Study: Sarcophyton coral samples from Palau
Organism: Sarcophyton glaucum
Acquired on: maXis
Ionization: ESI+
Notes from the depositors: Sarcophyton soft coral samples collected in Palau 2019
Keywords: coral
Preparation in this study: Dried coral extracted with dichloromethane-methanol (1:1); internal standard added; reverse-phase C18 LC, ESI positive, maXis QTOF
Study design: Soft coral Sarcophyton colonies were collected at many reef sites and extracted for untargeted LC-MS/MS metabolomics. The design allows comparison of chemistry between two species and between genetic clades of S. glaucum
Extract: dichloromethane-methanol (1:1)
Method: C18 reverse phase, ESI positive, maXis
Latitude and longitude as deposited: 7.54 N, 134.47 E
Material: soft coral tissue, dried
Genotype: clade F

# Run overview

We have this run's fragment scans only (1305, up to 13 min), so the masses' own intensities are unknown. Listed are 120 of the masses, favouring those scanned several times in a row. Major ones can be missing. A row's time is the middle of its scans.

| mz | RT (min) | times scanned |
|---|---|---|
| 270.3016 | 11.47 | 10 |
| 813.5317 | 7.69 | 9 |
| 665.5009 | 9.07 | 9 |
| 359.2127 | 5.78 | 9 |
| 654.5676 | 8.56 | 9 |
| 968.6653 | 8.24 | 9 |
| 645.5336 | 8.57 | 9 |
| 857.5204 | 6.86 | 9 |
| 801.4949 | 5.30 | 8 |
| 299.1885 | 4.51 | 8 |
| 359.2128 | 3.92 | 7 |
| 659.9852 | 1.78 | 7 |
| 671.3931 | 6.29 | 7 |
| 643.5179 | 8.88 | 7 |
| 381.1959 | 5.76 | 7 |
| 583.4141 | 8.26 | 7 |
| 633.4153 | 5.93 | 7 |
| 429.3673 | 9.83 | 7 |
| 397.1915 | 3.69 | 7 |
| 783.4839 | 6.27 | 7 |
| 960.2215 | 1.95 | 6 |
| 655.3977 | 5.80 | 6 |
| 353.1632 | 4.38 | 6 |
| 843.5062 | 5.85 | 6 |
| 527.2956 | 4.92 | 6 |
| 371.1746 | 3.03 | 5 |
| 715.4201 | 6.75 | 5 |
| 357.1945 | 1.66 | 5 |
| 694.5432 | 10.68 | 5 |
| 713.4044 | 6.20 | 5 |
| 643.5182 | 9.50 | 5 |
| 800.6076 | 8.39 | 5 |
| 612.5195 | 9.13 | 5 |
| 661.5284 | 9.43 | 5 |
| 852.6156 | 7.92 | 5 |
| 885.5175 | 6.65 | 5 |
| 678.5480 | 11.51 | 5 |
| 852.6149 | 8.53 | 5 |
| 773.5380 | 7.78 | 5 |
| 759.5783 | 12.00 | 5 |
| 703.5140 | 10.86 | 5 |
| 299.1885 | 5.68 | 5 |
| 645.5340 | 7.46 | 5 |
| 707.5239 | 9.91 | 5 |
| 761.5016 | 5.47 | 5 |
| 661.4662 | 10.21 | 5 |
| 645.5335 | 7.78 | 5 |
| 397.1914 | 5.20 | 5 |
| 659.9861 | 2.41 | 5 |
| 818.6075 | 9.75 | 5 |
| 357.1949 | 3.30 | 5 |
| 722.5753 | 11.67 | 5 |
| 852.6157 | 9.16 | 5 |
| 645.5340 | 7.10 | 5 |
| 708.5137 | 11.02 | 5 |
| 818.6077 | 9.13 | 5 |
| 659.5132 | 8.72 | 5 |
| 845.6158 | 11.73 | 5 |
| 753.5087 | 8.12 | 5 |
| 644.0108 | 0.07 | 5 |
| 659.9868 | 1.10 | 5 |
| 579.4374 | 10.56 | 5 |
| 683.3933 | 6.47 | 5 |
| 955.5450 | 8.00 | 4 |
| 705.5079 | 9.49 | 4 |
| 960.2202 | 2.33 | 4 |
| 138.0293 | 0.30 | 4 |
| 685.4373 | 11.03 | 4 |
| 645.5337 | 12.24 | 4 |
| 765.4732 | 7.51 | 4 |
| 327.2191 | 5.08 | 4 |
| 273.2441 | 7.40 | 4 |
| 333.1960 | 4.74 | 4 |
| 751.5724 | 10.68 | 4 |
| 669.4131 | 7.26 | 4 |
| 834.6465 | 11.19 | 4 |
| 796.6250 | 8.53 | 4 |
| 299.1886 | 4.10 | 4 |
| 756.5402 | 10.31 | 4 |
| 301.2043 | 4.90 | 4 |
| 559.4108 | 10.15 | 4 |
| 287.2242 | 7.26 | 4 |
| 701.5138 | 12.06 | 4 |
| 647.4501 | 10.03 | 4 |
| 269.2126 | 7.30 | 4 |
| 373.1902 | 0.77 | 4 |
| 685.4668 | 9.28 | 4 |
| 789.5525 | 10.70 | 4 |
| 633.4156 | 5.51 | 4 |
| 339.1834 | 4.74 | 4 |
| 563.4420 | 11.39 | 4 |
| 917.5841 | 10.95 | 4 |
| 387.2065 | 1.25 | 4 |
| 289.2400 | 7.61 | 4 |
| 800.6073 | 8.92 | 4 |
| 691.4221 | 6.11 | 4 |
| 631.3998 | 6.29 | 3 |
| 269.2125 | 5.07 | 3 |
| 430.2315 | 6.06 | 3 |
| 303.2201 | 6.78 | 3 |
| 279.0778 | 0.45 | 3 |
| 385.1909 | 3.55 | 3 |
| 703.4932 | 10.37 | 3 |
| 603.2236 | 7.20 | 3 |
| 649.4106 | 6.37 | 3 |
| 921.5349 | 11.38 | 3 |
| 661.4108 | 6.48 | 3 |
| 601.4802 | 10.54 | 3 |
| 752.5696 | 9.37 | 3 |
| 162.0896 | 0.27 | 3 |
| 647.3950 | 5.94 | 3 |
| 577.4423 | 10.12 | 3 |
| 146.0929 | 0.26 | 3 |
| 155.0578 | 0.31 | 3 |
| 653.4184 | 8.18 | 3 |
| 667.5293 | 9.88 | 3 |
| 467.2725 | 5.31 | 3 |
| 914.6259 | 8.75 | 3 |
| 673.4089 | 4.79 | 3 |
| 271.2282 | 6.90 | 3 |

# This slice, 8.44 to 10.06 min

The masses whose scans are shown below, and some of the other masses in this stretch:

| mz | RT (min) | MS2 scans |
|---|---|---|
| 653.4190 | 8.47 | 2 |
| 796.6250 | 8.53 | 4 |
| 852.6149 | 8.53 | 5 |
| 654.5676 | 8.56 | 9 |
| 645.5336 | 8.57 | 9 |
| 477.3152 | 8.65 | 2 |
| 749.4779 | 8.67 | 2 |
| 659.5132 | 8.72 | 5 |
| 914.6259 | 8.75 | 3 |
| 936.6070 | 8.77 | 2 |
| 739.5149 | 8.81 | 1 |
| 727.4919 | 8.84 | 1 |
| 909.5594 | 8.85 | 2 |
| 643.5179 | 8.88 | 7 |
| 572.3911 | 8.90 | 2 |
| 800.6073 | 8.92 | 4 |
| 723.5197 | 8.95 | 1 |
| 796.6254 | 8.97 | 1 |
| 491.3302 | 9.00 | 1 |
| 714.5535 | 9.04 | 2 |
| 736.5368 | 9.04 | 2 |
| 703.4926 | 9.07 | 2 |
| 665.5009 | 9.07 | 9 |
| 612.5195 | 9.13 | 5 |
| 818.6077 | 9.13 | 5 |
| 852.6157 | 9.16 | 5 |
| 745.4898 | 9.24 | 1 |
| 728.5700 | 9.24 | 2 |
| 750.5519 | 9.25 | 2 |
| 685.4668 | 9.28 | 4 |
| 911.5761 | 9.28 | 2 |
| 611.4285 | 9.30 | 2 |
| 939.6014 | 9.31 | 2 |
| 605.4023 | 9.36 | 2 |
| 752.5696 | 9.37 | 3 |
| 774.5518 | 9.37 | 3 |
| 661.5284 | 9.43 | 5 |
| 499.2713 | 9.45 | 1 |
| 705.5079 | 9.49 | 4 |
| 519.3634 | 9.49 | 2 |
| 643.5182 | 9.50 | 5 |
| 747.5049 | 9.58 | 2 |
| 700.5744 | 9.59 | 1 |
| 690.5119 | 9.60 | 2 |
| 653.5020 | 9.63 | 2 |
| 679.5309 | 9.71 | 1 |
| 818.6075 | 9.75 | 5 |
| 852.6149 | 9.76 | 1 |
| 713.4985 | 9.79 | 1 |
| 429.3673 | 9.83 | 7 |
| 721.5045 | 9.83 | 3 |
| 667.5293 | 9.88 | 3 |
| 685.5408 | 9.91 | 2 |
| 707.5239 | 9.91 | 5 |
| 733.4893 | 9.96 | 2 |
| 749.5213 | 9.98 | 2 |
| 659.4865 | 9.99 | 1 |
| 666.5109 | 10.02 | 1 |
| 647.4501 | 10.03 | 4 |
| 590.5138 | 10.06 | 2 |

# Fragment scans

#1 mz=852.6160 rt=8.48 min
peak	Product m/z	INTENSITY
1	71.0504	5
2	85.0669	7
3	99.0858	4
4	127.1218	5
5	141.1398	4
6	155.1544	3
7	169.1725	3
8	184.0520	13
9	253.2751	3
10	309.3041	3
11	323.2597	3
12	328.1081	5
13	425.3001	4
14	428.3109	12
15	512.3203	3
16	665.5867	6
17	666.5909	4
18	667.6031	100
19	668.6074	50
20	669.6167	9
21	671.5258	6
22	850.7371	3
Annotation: Tentative composition C48H87NO9P+.
Peak assignments: m/z 667.6031 C45H79O3+; m/z 669.6167 C45H81O3+; m/z 671.5258 C42H71O6+

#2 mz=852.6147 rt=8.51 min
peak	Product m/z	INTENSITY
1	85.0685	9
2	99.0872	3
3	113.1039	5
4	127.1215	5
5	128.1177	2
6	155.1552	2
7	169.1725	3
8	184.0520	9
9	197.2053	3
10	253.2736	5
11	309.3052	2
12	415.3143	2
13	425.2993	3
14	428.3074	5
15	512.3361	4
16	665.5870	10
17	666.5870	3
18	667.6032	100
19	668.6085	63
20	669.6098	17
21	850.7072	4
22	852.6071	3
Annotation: Tentative composition C48H87NO9P+.
Peak assignments: m/z 665.5870 C45H77O3+; m/z 667.6032 C45H79O3+; m/z 668.6085 C41H83NO3P+; m/z 852.6071 precursor

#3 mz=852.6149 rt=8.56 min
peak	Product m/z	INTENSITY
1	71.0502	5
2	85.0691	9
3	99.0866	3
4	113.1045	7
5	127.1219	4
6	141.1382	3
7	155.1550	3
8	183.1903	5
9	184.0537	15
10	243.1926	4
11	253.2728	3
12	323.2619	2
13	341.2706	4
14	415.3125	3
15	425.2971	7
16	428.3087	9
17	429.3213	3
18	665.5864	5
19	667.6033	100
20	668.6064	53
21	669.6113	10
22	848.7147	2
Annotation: Tentative composition C48H87NO9P+.
Peak assignments: m/z 667.6033 C45H79O3+

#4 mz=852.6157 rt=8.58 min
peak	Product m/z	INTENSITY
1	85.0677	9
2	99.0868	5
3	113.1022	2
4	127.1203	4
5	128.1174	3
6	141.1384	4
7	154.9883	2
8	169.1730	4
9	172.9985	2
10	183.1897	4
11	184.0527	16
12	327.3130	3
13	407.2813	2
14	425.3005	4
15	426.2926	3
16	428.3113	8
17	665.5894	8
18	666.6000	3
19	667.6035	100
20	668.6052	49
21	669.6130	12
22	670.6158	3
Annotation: Tentative composition C48H87NO9P+.
Peak assignments: m/z 667.6035 C45H79O3+

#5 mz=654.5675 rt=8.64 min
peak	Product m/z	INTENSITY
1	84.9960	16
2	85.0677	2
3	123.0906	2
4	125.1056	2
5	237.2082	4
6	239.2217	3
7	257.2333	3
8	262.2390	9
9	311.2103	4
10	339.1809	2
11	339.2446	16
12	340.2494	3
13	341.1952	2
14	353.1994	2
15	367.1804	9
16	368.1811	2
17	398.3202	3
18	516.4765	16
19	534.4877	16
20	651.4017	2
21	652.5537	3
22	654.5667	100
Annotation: No formula scored well. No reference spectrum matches.

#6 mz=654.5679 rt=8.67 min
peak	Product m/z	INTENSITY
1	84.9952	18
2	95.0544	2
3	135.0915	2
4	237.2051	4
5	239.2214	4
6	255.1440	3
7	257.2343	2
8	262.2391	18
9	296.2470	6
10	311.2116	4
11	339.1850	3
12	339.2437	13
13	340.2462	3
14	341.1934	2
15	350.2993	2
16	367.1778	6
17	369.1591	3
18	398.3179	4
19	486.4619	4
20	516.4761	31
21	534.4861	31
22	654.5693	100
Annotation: Small ions: 135.0915 C8H11N2+. No formula scored well. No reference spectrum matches.

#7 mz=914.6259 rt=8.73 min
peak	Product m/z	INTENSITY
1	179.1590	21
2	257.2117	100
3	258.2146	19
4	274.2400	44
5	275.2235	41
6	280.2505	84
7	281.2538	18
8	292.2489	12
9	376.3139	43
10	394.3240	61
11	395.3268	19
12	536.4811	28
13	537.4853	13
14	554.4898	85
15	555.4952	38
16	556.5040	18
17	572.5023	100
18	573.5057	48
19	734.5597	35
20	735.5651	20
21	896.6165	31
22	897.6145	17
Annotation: Precursor loses C6H12O6 to 734.5597. No formula scored well. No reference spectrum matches.

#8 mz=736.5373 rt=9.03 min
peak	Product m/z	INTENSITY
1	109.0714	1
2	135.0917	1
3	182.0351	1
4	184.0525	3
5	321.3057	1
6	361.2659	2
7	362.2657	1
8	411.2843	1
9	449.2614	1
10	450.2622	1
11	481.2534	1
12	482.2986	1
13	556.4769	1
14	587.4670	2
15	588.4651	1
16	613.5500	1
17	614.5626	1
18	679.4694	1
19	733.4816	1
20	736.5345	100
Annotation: Tentative composition C40H75NNaO9+. This ion alone may not settle the call.

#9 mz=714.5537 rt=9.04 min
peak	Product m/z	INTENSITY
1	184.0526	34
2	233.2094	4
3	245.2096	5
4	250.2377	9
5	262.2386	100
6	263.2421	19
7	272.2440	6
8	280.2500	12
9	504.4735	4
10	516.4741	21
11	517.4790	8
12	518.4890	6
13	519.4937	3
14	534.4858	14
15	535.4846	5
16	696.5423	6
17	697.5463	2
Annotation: Probably HexCer 34:2;O3, C40H75NO9, as [M+H]+.
Peak assignments: m/z 184.0526 C12H8O2+•; m/z 262.2386 C14H32NO3+; m/z 696.5423 C40H74NO8+ loss of H2O

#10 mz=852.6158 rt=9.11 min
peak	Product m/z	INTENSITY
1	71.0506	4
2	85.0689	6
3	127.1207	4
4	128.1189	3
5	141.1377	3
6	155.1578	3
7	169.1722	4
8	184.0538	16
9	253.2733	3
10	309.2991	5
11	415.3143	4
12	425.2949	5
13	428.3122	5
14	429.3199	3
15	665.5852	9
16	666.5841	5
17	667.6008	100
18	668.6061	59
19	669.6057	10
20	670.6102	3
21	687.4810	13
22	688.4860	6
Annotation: Tentative composition C48H87NO9P+.
Peak assignments: m/z 428.3122 C20H47NO6P+; m/z 666.5841 C44H76NO3+; m/z 667.6008 C45H79O3+

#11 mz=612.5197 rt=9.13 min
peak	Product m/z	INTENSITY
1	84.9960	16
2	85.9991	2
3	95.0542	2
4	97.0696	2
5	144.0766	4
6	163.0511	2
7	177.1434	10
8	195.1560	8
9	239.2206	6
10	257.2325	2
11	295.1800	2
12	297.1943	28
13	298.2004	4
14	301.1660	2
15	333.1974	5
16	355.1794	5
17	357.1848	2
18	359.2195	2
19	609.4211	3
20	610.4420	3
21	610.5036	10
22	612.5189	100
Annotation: Small ions: 144.0766 C5H10N3O2+. No formula scored well. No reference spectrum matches.

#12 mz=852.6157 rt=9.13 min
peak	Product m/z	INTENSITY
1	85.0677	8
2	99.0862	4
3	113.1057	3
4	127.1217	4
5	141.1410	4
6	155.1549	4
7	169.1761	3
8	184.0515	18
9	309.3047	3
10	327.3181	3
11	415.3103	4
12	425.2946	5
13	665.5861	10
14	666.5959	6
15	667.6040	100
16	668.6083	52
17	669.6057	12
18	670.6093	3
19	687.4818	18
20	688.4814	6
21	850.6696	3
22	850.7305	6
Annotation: Tentative composition C48H87NO9P+.
Peak assignments: m/z 666.5959 C41H81NO3P+; m/z 667.6040 C45H79O3+; m/z 668.6083 C41H83NO3P+

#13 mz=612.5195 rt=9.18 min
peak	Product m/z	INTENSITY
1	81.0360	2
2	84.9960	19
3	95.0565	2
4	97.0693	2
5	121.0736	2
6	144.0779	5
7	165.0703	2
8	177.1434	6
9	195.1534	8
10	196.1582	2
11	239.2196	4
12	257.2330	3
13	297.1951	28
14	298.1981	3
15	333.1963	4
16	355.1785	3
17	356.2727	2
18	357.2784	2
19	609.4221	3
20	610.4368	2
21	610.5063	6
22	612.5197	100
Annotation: Small ions: 165.0703 C13H9+. No formula scored well. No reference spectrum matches.

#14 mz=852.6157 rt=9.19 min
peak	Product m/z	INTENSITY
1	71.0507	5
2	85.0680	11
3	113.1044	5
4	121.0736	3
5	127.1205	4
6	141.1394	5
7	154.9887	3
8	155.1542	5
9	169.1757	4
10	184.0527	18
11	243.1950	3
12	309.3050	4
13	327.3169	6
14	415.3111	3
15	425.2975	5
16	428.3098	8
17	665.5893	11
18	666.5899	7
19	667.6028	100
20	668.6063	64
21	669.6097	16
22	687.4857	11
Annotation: Tentative composition C48H87NO9P+.
Peak assignments: m/z 665.5893 C45H77O3+; m/z 667.6028 C45H79O3+

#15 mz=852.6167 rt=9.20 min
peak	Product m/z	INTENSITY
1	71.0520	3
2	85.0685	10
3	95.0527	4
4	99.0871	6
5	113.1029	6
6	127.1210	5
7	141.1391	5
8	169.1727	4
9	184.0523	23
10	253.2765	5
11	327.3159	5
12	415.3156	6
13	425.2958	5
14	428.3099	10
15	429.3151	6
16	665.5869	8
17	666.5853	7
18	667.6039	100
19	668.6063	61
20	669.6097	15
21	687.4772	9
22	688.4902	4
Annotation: Tentative composition C48H87NO9P+.
Peak assignments: m/z 429.3151 C31H41O+; m/z 667.6039 C45H79O3+

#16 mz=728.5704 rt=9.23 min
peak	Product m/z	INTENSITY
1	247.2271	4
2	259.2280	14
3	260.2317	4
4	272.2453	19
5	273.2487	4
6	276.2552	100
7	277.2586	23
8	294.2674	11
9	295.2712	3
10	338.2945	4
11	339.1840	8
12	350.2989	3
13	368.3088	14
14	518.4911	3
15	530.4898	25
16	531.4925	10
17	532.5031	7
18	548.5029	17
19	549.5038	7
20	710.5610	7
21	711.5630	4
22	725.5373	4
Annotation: Tentative composition C41H78NO9+. This scan alone may not settle the call.

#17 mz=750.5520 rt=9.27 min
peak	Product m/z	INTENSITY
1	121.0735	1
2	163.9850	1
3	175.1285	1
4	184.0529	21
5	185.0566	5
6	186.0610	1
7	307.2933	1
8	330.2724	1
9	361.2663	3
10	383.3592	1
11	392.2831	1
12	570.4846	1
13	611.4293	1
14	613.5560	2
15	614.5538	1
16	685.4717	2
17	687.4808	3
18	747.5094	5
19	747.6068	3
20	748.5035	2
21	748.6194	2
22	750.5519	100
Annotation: Tentative composition C41H77NNaO9+. This ion alone may not settle the call.

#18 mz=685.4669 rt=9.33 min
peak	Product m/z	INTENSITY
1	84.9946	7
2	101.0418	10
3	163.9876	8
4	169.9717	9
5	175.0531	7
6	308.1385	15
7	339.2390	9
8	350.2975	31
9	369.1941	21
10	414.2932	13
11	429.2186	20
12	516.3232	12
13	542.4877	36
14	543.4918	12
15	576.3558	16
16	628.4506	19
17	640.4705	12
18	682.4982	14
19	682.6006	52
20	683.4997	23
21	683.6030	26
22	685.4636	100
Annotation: No formula scored well. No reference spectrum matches.

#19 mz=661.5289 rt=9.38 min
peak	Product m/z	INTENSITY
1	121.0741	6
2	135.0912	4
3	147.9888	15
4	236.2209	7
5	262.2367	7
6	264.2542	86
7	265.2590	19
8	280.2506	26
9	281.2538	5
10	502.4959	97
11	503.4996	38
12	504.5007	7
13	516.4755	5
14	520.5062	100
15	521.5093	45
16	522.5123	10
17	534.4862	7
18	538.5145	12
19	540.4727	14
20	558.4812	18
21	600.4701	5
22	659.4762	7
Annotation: Ion formula C36H74N2O6P+; adduct and structure open.

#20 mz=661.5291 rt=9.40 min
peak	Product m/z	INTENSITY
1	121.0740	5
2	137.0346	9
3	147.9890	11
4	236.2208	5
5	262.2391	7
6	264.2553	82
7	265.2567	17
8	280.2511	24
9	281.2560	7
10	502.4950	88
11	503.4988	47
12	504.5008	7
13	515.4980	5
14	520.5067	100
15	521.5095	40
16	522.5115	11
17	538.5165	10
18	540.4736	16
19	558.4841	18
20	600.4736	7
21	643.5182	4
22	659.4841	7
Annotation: Ion formula C36H74N2O6P+; adduct and structure open.

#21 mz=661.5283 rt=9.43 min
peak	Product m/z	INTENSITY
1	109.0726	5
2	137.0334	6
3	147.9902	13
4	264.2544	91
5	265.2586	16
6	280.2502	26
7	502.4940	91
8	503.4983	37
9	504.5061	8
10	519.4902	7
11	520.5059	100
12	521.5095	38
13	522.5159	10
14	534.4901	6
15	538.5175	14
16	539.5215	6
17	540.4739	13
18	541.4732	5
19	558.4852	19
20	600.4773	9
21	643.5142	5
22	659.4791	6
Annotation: Ion formula C36H74N2O6P+; adduct and structure open.

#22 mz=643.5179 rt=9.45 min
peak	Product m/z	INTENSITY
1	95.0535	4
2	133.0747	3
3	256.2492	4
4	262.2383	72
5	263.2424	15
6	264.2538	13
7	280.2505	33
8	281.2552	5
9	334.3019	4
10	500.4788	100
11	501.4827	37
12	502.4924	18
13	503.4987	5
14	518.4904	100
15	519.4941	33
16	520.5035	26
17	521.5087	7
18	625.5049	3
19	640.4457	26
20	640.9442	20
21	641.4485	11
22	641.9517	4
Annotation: Ion formula C36H72N2O5P+; adduct and structure open. This ion alone may not settle the call.

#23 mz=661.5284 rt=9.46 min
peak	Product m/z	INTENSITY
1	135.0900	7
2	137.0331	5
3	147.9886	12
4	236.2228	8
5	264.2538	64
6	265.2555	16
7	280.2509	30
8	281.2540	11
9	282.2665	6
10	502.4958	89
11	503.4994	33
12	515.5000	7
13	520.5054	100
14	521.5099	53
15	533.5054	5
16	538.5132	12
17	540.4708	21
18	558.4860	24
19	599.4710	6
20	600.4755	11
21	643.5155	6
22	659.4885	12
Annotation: Ion formula C36H74N2O6P+; adduct and structure open.

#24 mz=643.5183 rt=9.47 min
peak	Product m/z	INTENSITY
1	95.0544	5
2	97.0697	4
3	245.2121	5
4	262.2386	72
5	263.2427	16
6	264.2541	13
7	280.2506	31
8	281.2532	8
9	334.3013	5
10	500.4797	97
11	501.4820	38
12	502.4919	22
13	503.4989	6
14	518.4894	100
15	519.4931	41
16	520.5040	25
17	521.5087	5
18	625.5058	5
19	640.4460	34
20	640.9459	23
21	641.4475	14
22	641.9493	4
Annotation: Ion formula C36H72N2O5P+; adduct and structure open. This ion alone may not settle the call.

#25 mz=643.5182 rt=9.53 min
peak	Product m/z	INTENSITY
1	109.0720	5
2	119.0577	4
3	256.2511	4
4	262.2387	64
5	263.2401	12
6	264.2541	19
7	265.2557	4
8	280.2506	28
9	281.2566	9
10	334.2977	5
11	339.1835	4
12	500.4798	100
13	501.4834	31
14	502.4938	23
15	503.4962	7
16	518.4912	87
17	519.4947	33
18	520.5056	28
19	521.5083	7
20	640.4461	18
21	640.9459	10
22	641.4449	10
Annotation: Tentative composition C36H72N2O5P+. This ion alone may not settle the call.

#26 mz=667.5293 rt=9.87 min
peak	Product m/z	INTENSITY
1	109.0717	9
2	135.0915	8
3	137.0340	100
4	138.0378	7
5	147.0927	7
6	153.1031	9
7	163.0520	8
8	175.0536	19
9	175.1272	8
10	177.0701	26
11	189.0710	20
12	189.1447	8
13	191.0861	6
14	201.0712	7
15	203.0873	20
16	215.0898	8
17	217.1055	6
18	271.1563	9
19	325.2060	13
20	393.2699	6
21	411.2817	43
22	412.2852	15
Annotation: Small ions: 137.0340 C6H5N2O2+, 135.0915 C8H11N2+. No formula scored well. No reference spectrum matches.

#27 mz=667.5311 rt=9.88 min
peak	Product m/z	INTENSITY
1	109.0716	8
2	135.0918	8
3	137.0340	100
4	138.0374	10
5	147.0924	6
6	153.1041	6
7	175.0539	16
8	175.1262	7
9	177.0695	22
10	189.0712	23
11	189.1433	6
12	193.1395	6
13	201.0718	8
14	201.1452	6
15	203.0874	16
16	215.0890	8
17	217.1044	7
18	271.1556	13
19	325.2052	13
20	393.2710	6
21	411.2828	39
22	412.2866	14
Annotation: Small ions: 137.0340 C6H5N2O2+, 135.0918 C8H11N2+. No formula scored well. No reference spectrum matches.

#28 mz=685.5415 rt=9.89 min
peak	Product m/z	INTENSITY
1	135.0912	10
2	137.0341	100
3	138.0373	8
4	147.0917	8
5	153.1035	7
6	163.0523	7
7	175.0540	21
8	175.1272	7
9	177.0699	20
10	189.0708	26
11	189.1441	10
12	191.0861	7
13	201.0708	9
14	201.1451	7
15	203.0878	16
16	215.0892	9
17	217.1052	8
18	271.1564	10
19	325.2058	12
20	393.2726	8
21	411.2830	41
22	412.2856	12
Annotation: Small ions: 147.0917 C9H11N2+, 137.0341 C6H5N2O2+, 135.0912 C8H11N2+. No formula scored well. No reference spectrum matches.

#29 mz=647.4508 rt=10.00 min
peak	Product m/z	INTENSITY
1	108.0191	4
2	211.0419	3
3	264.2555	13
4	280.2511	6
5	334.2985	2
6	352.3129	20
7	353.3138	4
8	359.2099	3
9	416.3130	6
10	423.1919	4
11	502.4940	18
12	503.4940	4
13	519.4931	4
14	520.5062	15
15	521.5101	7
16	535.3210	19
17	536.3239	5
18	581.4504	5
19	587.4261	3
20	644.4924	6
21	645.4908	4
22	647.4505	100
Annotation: Tentative composition C36H64NaO8+. This scan alone may not settle the call.

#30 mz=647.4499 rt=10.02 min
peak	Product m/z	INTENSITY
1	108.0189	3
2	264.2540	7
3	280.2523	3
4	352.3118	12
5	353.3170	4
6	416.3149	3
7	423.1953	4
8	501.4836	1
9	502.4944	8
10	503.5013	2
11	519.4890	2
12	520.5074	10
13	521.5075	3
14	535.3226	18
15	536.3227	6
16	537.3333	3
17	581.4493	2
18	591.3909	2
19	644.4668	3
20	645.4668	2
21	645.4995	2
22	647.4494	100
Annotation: Tentative composition C36H64NaO8+. This scan alone may not settle the call.

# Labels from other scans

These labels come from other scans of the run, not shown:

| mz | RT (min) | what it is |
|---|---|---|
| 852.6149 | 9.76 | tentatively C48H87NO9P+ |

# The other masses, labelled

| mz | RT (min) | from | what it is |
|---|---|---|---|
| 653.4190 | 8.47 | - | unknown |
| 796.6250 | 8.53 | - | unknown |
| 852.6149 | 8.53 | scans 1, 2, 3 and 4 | tentatively C48H87NO9P+ |
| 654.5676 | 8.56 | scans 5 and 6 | unknown |
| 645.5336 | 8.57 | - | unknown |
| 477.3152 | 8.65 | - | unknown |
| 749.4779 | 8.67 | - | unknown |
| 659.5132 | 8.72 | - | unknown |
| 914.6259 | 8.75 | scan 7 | unknown |
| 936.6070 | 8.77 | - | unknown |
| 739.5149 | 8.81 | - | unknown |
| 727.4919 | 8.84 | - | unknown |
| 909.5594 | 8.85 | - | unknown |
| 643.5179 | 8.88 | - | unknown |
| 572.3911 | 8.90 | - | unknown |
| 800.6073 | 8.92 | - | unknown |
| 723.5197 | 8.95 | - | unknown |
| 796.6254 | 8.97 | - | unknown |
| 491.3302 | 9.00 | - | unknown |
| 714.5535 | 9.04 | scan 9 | likely HexCer 34:2;O3, C40H75NO9 [M+H]+ |
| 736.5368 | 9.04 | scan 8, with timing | probably [M+Na]+ of the molecule that gives 714.5535 (likely HexCer 34:2;O3) |
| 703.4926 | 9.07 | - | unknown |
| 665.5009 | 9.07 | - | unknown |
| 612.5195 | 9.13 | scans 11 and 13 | unknown |
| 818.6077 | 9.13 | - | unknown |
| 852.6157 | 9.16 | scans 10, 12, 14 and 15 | tentatively C48H87NO9P+ |
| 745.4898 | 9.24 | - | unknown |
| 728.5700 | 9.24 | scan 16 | tentatively C41H78NO9+ |
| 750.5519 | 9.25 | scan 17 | tentatively C41H77NNaO9+ |
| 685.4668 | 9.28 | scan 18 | unknown |
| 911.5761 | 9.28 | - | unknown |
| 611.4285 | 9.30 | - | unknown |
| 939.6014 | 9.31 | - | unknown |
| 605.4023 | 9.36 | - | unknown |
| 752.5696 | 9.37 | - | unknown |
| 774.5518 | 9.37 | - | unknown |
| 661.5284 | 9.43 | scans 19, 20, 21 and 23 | probably C36H74N2O6P+ |
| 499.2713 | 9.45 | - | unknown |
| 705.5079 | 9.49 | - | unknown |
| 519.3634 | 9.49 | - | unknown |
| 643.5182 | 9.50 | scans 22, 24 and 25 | probably C36H72N2O5P+ |
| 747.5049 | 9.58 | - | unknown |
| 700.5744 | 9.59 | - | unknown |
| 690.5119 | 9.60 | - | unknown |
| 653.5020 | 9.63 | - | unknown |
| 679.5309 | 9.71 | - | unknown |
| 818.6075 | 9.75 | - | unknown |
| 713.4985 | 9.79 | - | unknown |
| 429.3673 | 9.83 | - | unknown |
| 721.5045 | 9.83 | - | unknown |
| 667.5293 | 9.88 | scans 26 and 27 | unknown |
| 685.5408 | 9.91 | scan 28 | unknown |
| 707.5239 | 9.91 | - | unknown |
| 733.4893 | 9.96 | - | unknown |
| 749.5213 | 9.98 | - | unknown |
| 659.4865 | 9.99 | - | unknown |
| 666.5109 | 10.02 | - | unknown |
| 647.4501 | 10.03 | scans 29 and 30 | tentatively C36H64NaO8+ |
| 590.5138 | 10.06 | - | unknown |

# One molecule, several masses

- At 9.04 min, 2 masses probably come from one molecule, likely HexCer 34:2;O3 (C40H75NO9): 714.5535 [M+H]+ and 736.5368 [M+Na]+.